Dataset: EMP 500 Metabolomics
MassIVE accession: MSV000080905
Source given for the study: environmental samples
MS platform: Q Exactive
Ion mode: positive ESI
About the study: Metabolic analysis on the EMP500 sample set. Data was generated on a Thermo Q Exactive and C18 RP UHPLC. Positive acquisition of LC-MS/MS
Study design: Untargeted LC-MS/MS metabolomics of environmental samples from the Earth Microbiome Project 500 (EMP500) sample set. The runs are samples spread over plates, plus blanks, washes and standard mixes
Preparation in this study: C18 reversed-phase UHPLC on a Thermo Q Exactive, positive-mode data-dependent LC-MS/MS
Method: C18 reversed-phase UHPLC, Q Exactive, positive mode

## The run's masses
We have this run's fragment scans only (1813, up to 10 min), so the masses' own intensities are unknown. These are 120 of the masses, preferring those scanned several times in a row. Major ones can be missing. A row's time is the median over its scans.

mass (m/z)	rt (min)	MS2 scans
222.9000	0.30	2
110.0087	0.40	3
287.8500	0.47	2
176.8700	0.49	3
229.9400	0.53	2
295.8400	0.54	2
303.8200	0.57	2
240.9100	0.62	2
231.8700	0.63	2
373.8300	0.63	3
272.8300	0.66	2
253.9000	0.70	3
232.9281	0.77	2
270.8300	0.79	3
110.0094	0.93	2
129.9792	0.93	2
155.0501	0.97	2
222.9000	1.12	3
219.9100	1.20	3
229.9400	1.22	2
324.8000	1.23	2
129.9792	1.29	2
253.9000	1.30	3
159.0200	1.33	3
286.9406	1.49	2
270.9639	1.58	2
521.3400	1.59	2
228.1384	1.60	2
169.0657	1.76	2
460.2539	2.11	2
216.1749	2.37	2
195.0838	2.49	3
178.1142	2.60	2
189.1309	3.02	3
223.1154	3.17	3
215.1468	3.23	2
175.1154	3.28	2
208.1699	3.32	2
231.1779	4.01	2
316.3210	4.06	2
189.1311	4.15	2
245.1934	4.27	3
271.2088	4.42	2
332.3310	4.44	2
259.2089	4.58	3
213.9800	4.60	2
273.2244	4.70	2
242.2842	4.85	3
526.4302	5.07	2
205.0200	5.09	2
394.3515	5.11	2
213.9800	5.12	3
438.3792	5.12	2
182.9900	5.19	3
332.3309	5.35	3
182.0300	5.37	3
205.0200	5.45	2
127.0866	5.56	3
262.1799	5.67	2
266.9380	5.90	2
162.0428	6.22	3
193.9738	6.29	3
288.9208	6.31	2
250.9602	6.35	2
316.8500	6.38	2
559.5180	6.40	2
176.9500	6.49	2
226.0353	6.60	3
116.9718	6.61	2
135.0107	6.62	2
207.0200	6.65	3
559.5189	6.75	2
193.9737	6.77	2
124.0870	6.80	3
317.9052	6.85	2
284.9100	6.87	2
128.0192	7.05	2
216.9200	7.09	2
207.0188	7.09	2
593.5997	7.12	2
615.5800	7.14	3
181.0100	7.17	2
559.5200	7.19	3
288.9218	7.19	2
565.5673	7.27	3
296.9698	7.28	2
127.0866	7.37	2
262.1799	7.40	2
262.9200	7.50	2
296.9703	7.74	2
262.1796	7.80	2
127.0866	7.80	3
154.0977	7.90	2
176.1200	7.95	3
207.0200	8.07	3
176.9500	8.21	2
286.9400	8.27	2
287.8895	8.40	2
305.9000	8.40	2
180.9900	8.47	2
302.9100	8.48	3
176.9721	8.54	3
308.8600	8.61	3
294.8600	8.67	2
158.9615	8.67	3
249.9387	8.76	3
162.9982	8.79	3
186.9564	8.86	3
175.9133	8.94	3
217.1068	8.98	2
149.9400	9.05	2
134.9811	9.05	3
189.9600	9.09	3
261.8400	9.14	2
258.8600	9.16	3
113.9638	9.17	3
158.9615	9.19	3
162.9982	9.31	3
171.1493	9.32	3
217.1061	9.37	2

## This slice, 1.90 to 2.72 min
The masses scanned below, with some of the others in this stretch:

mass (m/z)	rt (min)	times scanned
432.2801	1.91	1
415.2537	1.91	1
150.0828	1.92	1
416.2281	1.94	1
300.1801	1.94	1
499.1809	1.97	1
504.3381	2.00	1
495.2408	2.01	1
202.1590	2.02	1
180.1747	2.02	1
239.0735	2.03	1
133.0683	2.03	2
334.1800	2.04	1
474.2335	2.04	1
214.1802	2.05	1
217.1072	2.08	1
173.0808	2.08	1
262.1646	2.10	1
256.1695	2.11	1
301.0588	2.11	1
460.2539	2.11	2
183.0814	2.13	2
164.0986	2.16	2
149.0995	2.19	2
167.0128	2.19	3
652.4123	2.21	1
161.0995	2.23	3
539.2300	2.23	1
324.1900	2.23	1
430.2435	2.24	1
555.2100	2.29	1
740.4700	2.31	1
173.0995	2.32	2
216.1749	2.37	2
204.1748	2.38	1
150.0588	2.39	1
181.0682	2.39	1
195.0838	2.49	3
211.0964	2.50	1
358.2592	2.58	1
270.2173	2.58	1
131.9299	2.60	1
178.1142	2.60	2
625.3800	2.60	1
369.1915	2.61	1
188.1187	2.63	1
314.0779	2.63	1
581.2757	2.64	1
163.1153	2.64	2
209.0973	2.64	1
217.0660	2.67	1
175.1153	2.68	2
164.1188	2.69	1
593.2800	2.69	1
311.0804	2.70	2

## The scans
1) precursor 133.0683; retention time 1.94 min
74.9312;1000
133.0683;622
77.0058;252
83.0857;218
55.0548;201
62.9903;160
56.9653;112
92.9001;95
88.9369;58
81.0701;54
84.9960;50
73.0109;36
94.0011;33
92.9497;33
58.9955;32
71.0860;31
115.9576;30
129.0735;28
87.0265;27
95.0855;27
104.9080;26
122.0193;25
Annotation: Ion formula probably C6H13OS+.

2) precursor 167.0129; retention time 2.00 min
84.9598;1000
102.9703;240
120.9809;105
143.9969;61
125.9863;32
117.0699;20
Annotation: Likely calcium adduct ion: CaC5H7N2O2+.

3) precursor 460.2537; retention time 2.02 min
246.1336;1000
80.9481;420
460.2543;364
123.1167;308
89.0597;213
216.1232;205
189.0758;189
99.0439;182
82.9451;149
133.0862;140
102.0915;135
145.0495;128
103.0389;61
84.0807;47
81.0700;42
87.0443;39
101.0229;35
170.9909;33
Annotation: Ion formula probably C22H38NO9+. A better scan would help confirm this.
Peak assignments:
460.2543 precursor
246.1336 C11H20NO5+
216.1232 C10H18NO4+
189.0758 C8H13O5+
145.0495 C6H9O4+
133.0862 C6H13O3+
123.1167 C9H15+
103.0389 C4H7O3+
102.0915 C5H12NO+
99.0439 C5H7O2+
89.0597 C4H9O2+
84.0807 C5H10N+
81.0700 C6H9+

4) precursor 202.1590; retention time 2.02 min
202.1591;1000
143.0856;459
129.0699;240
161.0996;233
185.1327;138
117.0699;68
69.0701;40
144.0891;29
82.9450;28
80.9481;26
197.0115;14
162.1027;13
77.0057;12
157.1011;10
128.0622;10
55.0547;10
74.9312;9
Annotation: Ion formula C14H20N+; adduct and structure open.
Peak assignments:
202.1591 precursor
185.1327 C14H17+
143.0856 C11H11+
129.0699 C10H9+
117.0699 C9H9+
69.0701 C5H9+

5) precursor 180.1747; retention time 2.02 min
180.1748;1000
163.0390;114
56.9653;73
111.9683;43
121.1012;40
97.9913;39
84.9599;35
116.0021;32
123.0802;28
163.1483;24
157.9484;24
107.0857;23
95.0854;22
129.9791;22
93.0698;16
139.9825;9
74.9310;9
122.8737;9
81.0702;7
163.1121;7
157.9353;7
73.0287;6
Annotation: Ion formula C12H22N+; adduct and structure open.

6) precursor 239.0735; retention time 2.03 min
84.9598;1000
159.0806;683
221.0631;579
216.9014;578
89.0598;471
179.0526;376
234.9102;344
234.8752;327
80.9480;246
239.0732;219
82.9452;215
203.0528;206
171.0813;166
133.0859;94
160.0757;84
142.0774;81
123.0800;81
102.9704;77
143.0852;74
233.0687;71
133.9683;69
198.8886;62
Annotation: Mass differences fit H2O to 221.0631, 2 H2O to 203.0528, C2H4O2 to 179.0526. Formula: undetermined. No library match.

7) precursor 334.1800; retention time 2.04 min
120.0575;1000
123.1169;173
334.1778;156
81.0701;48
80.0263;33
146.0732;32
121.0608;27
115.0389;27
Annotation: Likely formula C16H28ClNO4 ([M+H]+, ion C16H29ClNO4+).
Peak assignments:
334.1778 precursor
123.1169 C9H15+
120.0575 C5H11ClN+
81.0701 C6H9+
Candidates for C16H28ClNO4 [M+H]+, with the chance of each:
CC1(C)CC(OC(=O)CCCC(=O)O)CC(C)(C)N1CCCl (in silico): 14%
not listed: 86%

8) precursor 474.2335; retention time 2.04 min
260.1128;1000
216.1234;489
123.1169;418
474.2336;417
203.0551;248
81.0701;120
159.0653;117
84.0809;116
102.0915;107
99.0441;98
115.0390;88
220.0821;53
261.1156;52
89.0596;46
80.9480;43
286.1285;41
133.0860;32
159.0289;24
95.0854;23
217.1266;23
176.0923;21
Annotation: Ion formula probably C22H36NO10+.
Peak assignments:
474.2336 precursor
286.1285 C13H20NO6+
260.1128 C11H18NO6+
220.0821 C8H14NO6+
216.1234 C10H18NO4+
203.0551 C8H11O6+
159.0653 C7H11O4+
123.1169 C9H15+
115.0390 C5H7O3+
102.0915 C5H12NO+
99.0441 C5H7O2+
89.0596 C4H9O2+
84.0809 C5H10N+
81.0701 C6H9+

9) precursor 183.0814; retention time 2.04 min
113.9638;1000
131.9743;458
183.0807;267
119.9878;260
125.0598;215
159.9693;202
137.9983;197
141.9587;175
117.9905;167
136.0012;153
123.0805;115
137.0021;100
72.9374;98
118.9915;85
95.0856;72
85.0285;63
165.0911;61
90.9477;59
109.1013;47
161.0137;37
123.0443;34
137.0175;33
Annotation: Ion formula C8H16NaOS+; adduct and structure open. Another ion of the same compound would help confirm this. Some main peaks are unassigned, so the spectrum may be mixed.

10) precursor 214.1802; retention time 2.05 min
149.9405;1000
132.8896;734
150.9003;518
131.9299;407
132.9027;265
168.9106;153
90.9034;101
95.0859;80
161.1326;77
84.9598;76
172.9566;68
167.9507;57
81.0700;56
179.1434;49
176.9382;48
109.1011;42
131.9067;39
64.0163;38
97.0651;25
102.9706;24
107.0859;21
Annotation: Likely formula C12H20O2 ([M+NH4]+, ion C12H24NO2+). Some main peaks are unassigned, so the spectrum may be mixed.

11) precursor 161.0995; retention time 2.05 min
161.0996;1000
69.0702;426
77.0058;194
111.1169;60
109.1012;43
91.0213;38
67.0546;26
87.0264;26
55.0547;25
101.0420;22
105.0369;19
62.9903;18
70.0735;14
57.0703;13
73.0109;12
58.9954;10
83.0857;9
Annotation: Likely formula C8H16OS ([M+H]+, ion C8H17OS+).
Peak assignments:
161.0996 precursor
111.1169 C8H15+
109.1012 C8H13+
105.0369 C4H9OS+
101.0420 C5H9S+
91.0213 C3H7OS+
87.0264 C4H7S+
77.0058 C2H5OS+
69.0702 C5H9+
67.0546 C5H7+
62.9903 CH3OS+
55.0547 C4H7+
Candidates for C8H16OS [M+H]+, with the chance of each:
1-sulfinyloctane, CCCCCCCC=S=O: 22%
3-butyl-1-oxido-2,3,4,5-tetrahydrothiophen-1-ium, CCCCC1CC[S+]([O-])C1: 4%
2,4,6-trimethylthiane 1-oxide, CC1CC(C)S(=O)C(C)C1: 4%
not listed: 70%

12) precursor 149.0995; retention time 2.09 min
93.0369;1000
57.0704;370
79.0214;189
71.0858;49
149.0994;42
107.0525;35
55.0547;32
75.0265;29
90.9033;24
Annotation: Likely formula C7H16OS ([M+H]+, ion C7H17OS+).
Peak assignments:
149.0994 precursor
93.0369 C3H9OS+
79.0214 C2H7OS+
71.0858 C5H11+
57.0704 C4H9+

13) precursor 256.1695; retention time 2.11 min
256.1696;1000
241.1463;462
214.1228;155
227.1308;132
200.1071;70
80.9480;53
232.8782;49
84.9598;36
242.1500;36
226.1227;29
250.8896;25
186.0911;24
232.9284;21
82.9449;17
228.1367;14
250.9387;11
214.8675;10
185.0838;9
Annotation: Ion formula C17H22NO+; adduct and structure open.
Peak assignments:
256.1696 precursor
241.1463 C16H19NO+•
227.1308 C15H17NO+•
226.1227 C15H16NO+
214.1228 C14H16NO+
200.1071 C13H14NO+
186.0911 C12H12NO+

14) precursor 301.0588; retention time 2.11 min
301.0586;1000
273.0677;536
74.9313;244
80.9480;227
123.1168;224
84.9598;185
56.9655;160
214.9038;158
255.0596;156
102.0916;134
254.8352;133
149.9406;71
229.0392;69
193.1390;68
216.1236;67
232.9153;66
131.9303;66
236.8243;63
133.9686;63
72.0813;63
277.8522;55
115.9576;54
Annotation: Formula: undetermined. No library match.

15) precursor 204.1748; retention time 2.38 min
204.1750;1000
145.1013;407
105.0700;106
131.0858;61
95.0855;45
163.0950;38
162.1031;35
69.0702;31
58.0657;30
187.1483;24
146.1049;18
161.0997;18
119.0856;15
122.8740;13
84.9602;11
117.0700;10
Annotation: Ion formula C14H22N+; adduct and structure open.
Peak assignments:
204.1750 precursor
187.1483 C14H19+
145.1013 C11H13+
131.0858 C10H11+
105.0700 C8H9+
95.0855 C7H11+
69.0702 C5H9+
58.0657 C3H8N+

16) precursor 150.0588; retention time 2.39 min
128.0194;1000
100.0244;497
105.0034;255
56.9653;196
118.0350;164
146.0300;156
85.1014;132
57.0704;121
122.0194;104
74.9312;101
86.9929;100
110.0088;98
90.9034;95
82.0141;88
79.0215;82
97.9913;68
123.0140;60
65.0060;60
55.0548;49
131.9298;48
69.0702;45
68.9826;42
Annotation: Formula: undetermined. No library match.

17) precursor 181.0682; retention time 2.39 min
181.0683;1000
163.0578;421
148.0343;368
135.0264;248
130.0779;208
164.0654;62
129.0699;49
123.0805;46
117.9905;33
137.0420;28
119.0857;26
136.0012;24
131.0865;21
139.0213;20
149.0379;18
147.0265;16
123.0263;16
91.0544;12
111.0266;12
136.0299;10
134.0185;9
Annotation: Ion formula C10H13OS+; adduct and structure open.
Peak assignments:
181.0683 precursor
164.0654 C10H12S+•
163.0578 C10H11S+
148.0343 C9H8S+•
139.0213 C7H7OS+
137.0420 C8H9S+
135.0264 C8H7S+
131.0865 C10H11+
130.0779 C10H10+•
129.0699 C10H9+
123.0805 C8H11O+
119.0857 C9H11+

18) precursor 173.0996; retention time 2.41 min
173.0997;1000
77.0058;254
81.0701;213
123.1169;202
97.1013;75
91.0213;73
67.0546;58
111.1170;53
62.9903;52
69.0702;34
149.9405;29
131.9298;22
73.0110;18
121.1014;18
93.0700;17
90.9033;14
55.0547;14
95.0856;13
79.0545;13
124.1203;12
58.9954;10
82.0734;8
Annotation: Ion formula C9H17OS+; adduct and structure open.
Peak assignments:
173.0997 precursor
123.1169 C9H15+
121.1014 C9H13+
111.1170 C8H15+
97.1013 C7H13+
95.0856 C7H11+
93.0700 C7H9+
91.0213 C3H7OS+
81.0701 C6H9+
79.0545 C6H7+
77.0058 C2H5OS+
73.0110 C3H5S+
69.0702 C5H9+
67.0546 C5H7+
62.9903 CH3OS+
55.0547 C4H7+

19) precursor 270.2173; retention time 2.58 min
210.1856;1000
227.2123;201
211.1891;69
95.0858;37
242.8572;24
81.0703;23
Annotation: Likely formula C14H27N3O2 ([M+H]+, ion C14H28N3O2+).
Peak assignments:
227.2123 C13H27N2O+
210.1856 C13H24NO+

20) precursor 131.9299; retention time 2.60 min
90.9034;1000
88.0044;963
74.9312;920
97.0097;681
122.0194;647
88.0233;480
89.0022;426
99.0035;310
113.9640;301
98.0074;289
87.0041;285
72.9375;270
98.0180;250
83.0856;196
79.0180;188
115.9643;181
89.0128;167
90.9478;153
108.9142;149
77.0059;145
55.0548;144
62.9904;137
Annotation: Formula: undetermined. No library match.

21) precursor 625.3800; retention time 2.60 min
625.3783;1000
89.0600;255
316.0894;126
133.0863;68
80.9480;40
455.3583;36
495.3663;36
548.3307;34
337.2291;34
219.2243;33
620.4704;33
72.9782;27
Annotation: Formula: undetermined. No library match.

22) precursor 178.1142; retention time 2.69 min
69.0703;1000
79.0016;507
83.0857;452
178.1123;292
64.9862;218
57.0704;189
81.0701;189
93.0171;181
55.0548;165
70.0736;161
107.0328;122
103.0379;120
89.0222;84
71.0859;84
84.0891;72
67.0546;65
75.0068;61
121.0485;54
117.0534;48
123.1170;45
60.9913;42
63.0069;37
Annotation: Formula: undetermined. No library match.

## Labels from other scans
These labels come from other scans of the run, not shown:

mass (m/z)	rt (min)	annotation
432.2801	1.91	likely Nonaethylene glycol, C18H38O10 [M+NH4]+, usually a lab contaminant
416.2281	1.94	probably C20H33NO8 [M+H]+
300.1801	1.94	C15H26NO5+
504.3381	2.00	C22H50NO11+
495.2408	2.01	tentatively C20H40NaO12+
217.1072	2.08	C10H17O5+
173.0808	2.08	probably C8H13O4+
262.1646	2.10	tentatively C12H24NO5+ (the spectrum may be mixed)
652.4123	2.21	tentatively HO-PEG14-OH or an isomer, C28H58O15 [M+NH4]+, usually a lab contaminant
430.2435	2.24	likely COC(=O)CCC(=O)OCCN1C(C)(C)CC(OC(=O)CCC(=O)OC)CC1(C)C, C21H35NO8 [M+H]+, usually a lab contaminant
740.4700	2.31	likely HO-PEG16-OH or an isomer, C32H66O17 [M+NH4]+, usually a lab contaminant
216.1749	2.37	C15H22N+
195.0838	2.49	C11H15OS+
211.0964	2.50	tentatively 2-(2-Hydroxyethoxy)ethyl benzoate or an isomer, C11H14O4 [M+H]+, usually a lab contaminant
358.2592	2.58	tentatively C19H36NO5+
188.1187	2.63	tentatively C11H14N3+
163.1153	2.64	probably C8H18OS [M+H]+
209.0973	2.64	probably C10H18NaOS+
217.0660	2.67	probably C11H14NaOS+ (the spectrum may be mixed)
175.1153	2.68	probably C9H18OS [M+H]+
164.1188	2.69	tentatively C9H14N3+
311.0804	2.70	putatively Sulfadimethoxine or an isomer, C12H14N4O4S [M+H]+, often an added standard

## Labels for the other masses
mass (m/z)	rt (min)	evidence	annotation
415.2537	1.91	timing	probably [M+H]+ of the molecule that gives 432.2801 (likely Nonaethylene glycol), usually a lab contaminant
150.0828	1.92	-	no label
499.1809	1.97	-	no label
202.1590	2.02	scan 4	C14H20N+
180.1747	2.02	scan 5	probably C12H22N+
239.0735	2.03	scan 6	no label
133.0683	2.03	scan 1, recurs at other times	tentatively C6H13OS+ (perhaps background, or a peak's tail)
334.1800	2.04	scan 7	probably C16H28ClNO4 [M+H]+
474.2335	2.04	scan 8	tentatively C22H36NO10+
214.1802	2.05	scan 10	probably C12H20O2 [M+NH4]+ (the spectrum may be mixed)
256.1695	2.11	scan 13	C17H22NO+
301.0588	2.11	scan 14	no label
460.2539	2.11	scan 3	tentatively C22H38NO9+
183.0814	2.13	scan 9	probably C8H16NaOS+ (the spectrum may be mixed)
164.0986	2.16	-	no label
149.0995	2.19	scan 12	probably C7H16OS [M+H]+
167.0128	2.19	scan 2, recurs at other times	probably a calcium adduct ion (perhaps background, or a peak's tail)
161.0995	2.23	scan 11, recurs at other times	probably C8H16OS [M+H]+ (perhaps background, or a peak's tail)
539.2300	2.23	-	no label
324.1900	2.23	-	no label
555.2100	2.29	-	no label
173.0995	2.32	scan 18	C9H17OS+
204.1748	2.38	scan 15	C14H22N+
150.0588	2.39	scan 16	no label
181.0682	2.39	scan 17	C10H13OS+
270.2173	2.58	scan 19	probably C14H27N3O2 [M+H]+
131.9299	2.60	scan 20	no label
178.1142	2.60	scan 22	no label
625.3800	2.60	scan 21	no label
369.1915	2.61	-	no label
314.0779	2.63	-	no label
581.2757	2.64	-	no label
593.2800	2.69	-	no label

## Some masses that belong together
- At 1.91 min, 2 masses probably come from one molecule, likely Nonaethylene glycol (C18H38O10), usually a lab contaminant: 432.2801 [M+NH4]+ and 415.2537 [M+H]+.